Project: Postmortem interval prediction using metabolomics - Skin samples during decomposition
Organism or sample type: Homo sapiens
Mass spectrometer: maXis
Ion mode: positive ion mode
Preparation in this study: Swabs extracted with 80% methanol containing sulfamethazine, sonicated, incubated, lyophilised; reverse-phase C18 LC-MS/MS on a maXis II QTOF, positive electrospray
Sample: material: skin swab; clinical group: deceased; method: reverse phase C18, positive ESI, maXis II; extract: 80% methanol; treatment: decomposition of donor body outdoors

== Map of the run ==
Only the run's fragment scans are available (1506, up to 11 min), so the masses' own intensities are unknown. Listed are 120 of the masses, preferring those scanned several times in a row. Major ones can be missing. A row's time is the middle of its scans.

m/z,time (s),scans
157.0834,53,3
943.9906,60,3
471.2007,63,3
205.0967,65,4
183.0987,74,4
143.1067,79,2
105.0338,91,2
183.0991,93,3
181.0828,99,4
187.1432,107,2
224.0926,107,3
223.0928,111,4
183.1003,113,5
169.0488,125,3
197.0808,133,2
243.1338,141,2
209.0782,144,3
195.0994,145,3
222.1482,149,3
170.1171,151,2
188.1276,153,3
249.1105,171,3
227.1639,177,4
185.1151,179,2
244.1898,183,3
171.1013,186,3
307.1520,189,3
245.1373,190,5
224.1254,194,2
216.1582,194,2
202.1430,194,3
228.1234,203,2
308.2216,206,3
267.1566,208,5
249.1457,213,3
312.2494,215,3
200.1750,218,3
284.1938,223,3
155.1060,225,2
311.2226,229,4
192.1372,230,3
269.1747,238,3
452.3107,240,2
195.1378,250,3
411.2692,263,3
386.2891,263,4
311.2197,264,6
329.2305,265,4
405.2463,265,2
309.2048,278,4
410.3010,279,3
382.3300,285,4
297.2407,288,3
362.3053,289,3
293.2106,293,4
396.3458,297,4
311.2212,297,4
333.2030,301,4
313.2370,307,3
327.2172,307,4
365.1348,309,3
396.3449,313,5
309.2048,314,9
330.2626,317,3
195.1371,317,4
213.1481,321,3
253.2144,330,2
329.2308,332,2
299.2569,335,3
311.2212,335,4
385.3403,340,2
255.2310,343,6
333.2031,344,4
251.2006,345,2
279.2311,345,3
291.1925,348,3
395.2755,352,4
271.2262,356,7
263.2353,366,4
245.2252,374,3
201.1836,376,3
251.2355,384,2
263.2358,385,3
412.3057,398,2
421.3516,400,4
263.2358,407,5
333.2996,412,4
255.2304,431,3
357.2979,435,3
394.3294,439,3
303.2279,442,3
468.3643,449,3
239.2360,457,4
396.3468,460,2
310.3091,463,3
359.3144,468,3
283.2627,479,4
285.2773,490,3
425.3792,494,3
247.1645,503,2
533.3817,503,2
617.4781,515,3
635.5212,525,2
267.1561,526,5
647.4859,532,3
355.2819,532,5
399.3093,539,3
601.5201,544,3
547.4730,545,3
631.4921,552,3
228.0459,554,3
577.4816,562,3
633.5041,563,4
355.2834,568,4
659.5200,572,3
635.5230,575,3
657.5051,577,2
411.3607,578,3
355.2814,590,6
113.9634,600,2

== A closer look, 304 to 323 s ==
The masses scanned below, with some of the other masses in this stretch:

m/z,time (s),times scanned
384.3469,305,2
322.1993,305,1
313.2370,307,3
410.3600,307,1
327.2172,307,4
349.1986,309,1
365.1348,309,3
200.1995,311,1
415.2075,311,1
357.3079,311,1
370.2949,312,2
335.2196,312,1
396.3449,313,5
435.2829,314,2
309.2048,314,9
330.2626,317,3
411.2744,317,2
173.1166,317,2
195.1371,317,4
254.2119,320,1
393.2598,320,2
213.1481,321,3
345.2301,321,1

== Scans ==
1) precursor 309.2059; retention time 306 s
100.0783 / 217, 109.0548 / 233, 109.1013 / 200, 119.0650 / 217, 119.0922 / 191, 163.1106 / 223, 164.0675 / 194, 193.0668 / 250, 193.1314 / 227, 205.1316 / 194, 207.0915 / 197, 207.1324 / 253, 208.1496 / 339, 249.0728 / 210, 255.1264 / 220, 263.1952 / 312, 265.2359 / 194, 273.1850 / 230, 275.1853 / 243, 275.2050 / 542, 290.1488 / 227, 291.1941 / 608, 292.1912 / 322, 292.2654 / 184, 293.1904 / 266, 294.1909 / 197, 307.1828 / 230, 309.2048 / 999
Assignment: Tentative composition C18H29O4+. Some main peaks are unassigned, so the spectrum may be mixed.

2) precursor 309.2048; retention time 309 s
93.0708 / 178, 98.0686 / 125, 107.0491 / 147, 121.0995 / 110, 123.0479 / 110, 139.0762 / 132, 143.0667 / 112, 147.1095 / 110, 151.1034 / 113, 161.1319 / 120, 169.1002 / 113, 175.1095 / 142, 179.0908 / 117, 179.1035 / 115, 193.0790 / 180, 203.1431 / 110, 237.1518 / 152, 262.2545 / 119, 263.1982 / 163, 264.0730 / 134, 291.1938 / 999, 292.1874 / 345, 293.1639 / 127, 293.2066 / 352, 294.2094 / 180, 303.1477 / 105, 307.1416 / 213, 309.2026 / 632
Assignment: Tentative composition C18H29O4+.

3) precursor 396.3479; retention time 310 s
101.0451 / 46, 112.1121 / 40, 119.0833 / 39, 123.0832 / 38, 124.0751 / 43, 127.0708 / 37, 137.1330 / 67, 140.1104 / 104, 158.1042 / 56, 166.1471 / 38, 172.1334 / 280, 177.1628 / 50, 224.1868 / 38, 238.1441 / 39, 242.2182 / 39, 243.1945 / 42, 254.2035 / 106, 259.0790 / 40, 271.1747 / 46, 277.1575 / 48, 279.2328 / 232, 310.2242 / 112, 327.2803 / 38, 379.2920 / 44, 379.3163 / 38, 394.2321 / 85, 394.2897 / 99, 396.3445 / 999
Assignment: Low-mass fragments fit 137.1330 C10H17+, 112.1121 C7H14N+. Formula: undetermined. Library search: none.

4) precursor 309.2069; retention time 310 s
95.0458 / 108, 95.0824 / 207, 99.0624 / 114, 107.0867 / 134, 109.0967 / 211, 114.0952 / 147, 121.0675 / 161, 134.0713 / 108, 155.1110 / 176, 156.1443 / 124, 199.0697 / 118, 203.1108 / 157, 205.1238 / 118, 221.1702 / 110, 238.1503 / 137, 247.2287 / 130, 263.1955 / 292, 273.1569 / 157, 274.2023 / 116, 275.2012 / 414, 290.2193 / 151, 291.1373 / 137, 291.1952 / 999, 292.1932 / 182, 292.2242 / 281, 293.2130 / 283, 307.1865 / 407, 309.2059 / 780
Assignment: Tentative composition C18H29O4+. Some main peaks are unassigned, so the spectrum may be mixed.

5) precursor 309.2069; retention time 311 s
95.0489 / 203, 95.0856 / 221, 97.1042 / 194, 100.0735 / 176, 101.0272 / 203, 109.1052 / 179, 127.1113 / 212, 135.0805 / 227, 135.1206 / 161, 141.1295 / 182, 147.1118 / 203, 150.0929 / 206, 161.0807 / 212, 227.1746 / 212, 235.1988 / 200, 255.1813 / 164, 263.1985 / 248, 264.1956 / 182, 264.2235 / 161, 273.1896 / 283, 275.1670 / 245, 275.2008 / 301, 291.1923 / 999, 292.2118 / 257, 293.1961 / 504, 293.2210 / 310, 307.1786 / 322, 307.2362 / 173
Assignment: Tentative composition C18H29O4+. A better scan would help confirm this.

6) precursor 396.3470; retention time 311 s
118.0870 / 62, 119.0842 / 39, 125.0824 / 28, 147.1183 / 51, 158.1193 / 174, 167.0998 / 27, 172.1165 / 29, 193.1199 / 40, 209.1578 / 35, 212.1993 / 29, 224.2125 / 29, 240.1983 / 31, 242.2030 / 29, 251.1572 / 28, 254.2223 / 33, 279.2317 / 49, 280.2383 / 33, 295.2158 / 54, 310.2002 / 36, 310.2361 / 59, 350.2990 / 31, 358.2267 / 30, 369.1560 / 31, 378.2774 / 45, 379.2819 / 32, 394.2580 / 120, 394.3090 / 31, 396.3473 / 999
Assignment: Low-mass fragments fit 158.1193 C8H16NO2+, 118.0870 C5H12NO2+. Formula: undetermined. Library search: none.

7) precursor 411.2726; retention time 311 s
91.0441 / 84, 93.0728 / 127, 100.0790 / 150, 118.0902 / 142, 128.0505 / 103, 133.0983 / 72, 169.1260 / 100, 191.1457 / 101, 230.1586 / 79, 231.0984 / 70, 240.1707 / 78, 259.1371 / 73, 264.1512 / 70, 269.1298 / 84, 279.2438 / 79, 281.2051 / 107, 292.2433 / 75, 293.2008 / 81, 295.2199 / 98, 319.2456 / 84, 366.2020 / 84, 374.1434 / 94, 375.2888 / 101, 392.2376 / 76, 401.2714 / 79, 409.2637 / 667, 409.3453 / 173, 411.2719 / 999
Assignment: Tentative composition C23H39O6+. This ion alone may not settle the call.

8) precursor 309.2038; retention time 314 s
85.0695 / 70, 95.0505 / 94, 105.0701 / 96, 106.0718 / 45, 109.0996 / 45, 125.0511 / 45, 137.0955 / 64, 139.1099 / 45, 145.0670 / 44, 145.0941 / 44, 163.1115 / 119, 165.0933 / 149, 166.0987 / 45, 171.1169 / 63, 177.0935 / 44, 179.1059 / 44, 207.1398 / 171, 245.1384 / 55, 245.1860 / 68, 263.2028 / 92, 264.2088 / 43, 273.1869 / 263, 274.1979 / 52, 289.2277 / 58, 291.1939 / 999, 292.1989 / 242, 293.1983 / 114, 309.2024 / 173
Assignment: C18H29O4+; most likely C18H28O4 as [M+H]+. No structure assigned. A better scan would help confirm this.
Peak assignments: m/z 95.0505 C6H7O+; m/z 105.0701 C8H9+; m/z 109.0996 C8H13+; m/z 137.0955 C9H13O+ (loss of C9H16O3); m/z 163.1115 C11H15O+ (loss of C7H14O3); m/z 179.1059 C11H15O2+ (loss of C7H14O2); m/z 207.1398 C13H19O2+ (loss of C5H10O2); m/z 263.2028 C17H27O2+ (loss of CH2O2); m/z 273.1869 C18H25O2+ (loss of 2 H2O); m/z 291.1939 C18H27O3+ (loss of H2O)

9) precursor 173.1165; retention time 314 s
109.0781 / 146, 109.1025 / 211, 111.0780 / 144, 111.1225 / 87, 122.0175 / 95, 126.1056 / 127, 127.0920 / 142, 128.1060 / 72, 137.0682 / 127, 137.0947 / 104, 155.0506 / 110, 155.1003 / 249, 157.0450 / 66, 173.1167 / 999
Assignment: Composition C9H17O3+; not identified further. A better scan would help confirm this.

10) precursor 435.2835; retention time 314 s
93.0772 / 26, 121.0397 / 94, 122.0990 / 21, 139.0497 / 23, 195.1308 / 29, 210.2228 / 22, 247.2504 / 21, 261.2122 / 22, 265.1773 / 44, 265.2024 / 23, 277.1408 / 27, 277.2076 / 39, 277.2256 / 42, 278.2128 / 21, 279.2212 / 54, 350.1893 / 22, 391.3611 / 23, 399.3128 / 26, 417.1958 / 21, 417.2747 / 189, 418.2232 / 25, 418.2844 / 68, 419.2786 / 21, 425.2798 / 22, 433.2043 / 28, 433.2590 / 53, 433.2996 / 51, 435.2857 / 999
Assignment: Tentative composition C24H39N2O5+.
Peak assignments: m/z 121.0397 C6H5N2O+; m/z 139.0497 C6H7N2O2+; m/z 210.2228 C14H28N+; m/z 265.2024 C13H29O5+ (loss of C11H10N2); m/z 277.1408 C16H21O4+ (loss of C8H18N2O); m/z 277.2256 C17H29N2O+ (loss of C7H10O4); m/z 278.2128 C17H28NO2+ (loss of C7H11NO3); m/z 417.2747 C24H37N2O4+ (loss of H2O); m/z 435.2857 precursor

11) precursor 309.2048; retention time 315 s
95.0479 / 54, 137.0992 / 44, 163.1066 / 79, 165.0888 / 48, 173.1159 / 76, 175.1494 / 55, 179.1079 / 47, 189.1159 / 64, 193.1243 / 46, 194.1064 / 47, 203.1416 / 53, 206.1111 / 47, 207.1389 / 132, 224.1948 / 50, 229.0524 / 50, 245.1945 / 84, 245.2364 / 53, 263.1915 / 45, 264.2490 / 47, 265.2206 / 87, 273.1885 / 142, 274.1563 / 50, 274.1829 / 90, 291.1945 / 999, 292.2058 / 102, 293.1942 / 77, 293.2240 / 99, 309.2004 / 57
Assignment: Tentative composition C18H29O4+.
Peak assignments: m/z 95.0479 C6H7O+; m/z 173.1159 C9H17O3+ (loss of C9H12O); m/z 175.1494 C13H19+ (loss of C5H10O4); m/z 179.1079 C11H15O2+ (loss of C7H14O2); m/z 193.1243 C12H17O2+ (loss of C6H12O2); m/z 203.1416 C14H19O+ (loss of C4H10O3); m/z 207.1389 C13H19O2+ (loss of C5H10O2); m/z 291.1945 C18H27O3+ (loss of H2O)

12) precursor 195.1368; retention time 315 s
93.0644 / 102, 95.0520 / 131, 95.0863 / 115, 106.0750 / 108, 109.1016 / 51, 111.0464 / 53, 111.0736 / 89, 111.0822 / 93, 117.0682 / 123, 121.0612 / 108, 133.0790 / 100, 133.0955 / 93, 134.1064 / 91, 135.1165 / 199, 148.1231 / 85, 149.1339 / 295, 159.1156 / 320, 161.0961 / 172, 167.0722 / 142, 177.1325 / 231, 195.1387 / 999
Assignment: C12H19O2+; most likely C12H18O2 as [M+H]+. No structure assigned.
Peak assignments: m/z 95.0863 C7H11+ (loss of C5H8O2); m/z 109.1016 C8H13+ (loss of C4H6O2); m/z 111.0822 C7H11O+ (loss of C5H8O); m/z 117.0682 C9H9+; m/z 135.1165 C10H15+ (loss of C2H4O2); m/z 149.1339 C11H17+ (loss of CH2O2); m/z 159.1156 C12H15+ (loss of 2 H2O); m/z 161.0961 C11H13O+; m/z 195.1387 precursor

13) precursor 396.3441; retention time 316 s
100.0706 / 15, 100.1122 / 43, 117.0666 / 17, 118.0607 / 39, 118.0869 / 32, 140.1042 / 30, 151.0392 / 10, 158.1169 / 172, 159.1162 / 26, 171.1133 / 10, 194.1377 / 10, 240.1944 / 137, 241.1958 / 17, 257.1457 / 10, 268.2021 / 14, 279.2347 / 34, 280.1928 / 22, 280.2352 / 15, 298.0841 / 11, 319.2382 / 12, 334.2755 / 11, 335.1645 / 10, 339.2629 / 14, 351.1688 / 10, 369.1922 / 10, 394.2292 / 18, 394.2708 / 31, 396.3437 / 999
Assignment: Low-mass fragments fit 118.0869 C5H12NO2+, 100.1122 C6H14N+. Tentative formulas, best first: C24H46NO3+, score 0.44. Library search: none.

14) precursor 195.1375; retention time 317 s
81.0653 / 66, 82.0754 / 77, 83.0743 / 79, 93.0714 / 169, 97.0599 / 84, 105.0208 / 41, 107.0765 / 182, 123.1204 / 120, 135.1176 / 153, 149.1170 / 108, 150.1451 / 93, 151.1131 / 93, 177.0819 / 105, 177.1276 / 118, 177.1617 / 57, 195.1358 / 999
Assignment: C12H19O2+; most likely C12H18O2 as [M+H]+. No structure assigned.

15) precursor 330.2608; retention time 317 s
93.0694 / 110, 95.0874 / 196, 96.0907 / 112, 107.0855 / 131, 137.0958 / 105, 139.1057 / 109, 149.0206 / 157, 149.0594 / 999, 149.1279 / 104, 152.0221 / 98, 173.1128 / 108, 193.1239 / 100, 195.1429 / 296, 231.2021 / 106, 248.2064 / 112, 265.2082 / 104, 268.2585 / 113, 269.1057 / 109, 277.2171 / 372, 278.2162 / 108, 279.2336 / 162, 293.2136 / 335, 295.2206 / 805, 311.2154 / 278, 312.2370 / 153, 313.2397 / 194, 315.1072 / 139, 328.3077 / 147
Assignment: Tentative composition C18H36NO4+. A better scan would help confirm this.

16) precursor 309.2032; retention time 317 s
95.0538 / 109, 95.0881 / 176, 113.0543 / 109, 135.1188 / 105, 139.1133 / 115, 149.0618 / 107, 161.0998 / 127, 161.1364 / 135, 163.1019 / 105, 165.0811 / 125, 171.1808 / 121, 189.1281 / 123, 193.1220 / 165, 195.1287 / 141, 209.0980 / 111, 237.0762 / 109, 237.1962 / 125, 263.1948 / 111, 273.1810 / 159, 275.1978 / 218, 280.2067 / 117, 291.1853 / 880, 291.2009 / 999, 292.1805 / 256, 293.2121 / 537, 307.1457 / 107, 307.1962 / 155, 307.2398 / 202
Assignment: Tentative composition C18H29O4+. A better scan would help confirm this. Some main peaks are unassigned, so the spectrum may be mixed.

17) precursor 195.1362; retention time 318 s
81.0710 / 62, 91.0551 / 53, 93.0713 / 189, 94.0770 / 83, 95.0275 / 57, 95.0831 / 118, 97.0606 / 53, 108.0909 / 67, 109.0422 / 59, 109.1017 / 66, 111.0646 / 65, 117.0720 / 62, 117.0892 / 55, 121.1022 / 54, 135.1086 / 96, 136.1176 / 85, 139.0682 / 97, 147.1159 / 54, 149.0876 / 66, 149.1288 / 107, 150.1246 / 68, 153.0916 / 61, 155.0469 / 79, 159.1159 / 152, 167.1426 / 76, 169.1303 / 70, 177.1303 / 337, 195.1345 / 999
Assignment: Neutral losses: CO to 167.1426, 2 H2O to 159.1159, C6H6 to 117.0892. Low-mass fragments fit 121.1022 C9H13+. Formula: undetermined. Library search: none.

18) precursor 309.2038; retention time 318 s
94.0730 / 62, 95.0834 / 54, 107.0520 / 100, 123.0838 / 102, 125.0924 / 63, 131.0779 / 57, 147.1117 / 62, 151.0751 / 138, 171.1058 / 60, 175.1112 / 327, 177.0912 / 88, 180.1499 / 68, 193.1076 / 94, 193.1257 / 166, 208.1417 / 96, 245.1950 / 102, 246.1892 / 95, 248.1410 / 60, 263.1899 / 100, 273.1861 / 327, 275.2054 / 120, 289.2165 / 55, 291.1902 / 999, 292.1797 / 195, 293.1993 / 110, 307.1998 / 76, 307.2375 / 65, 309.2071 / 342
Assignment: Composition C18H29O4+; not identified further. A better scan would help confirm this.

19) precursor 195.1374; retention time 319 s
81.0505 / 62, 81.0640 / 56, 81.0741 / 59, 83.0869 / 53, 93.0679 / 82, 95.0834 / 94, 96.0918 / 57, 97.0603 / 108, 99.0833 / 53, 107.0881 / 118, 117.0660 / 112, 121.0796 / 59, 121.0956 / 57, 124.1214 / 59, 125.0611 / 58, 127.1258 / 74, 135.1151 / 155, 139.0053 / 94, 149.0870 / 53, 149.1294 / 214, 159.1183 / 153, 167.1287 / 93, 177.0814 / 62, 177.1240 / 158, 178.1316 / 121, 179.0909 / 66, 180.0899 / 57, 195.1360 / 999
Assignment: Composition C12H19O2+; not identified further.

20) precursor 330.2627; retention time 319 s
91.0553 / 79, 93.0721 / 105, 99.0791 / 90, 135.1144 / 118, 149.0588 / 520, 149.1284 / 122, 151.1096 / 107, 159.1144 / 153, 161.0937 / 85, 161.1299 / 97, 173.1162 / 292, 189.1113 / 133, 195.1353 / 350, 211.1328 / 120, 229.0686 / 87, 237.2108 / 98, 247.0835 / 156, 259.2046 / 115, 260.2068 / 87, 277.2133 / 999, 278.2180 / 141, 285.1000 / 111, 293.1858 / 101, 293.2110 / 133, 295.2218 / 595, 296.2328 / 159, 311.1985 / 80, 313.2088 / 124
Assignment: Tentative composition C18H36NO4+.

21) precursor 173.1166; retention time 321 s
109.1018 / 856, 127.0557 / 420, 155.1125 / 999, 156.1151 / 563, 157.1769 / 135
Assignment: Neutral losses: CH2O2 + H2O to 109.1018. Low-mass fragments fit 109.1018 C8H13+. Formula: undetermined. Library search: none.

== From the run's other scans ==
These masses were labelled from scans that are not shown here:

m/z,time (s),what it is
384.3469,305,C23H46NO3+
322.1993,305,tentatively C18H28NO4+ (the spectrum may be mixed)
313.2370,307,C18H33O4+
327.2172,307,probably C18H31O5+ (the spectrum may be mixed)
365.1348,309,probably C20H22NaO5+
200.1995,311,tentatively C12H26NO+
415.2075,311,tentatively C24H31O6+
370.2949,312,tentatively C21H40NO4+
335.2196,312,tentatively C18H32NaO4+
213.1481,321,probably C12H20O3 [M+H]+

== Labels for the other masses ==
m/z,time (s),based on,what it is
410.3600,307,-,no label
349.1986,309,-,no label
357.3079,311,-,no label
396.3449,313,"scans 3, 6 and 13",no label
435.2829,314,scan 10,tentatively C24H39N2O5+
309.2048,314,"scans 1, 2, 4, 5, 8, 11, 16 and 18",probably C18H28O4 [M+H]+
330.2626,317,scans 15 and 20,tentatively C18H36NO4+
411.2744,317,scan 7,tentatively C23H39O6+
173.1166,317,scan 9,probably C9H17O3+
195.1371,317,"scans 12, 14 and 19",probably C12H18O2 [M+H]+
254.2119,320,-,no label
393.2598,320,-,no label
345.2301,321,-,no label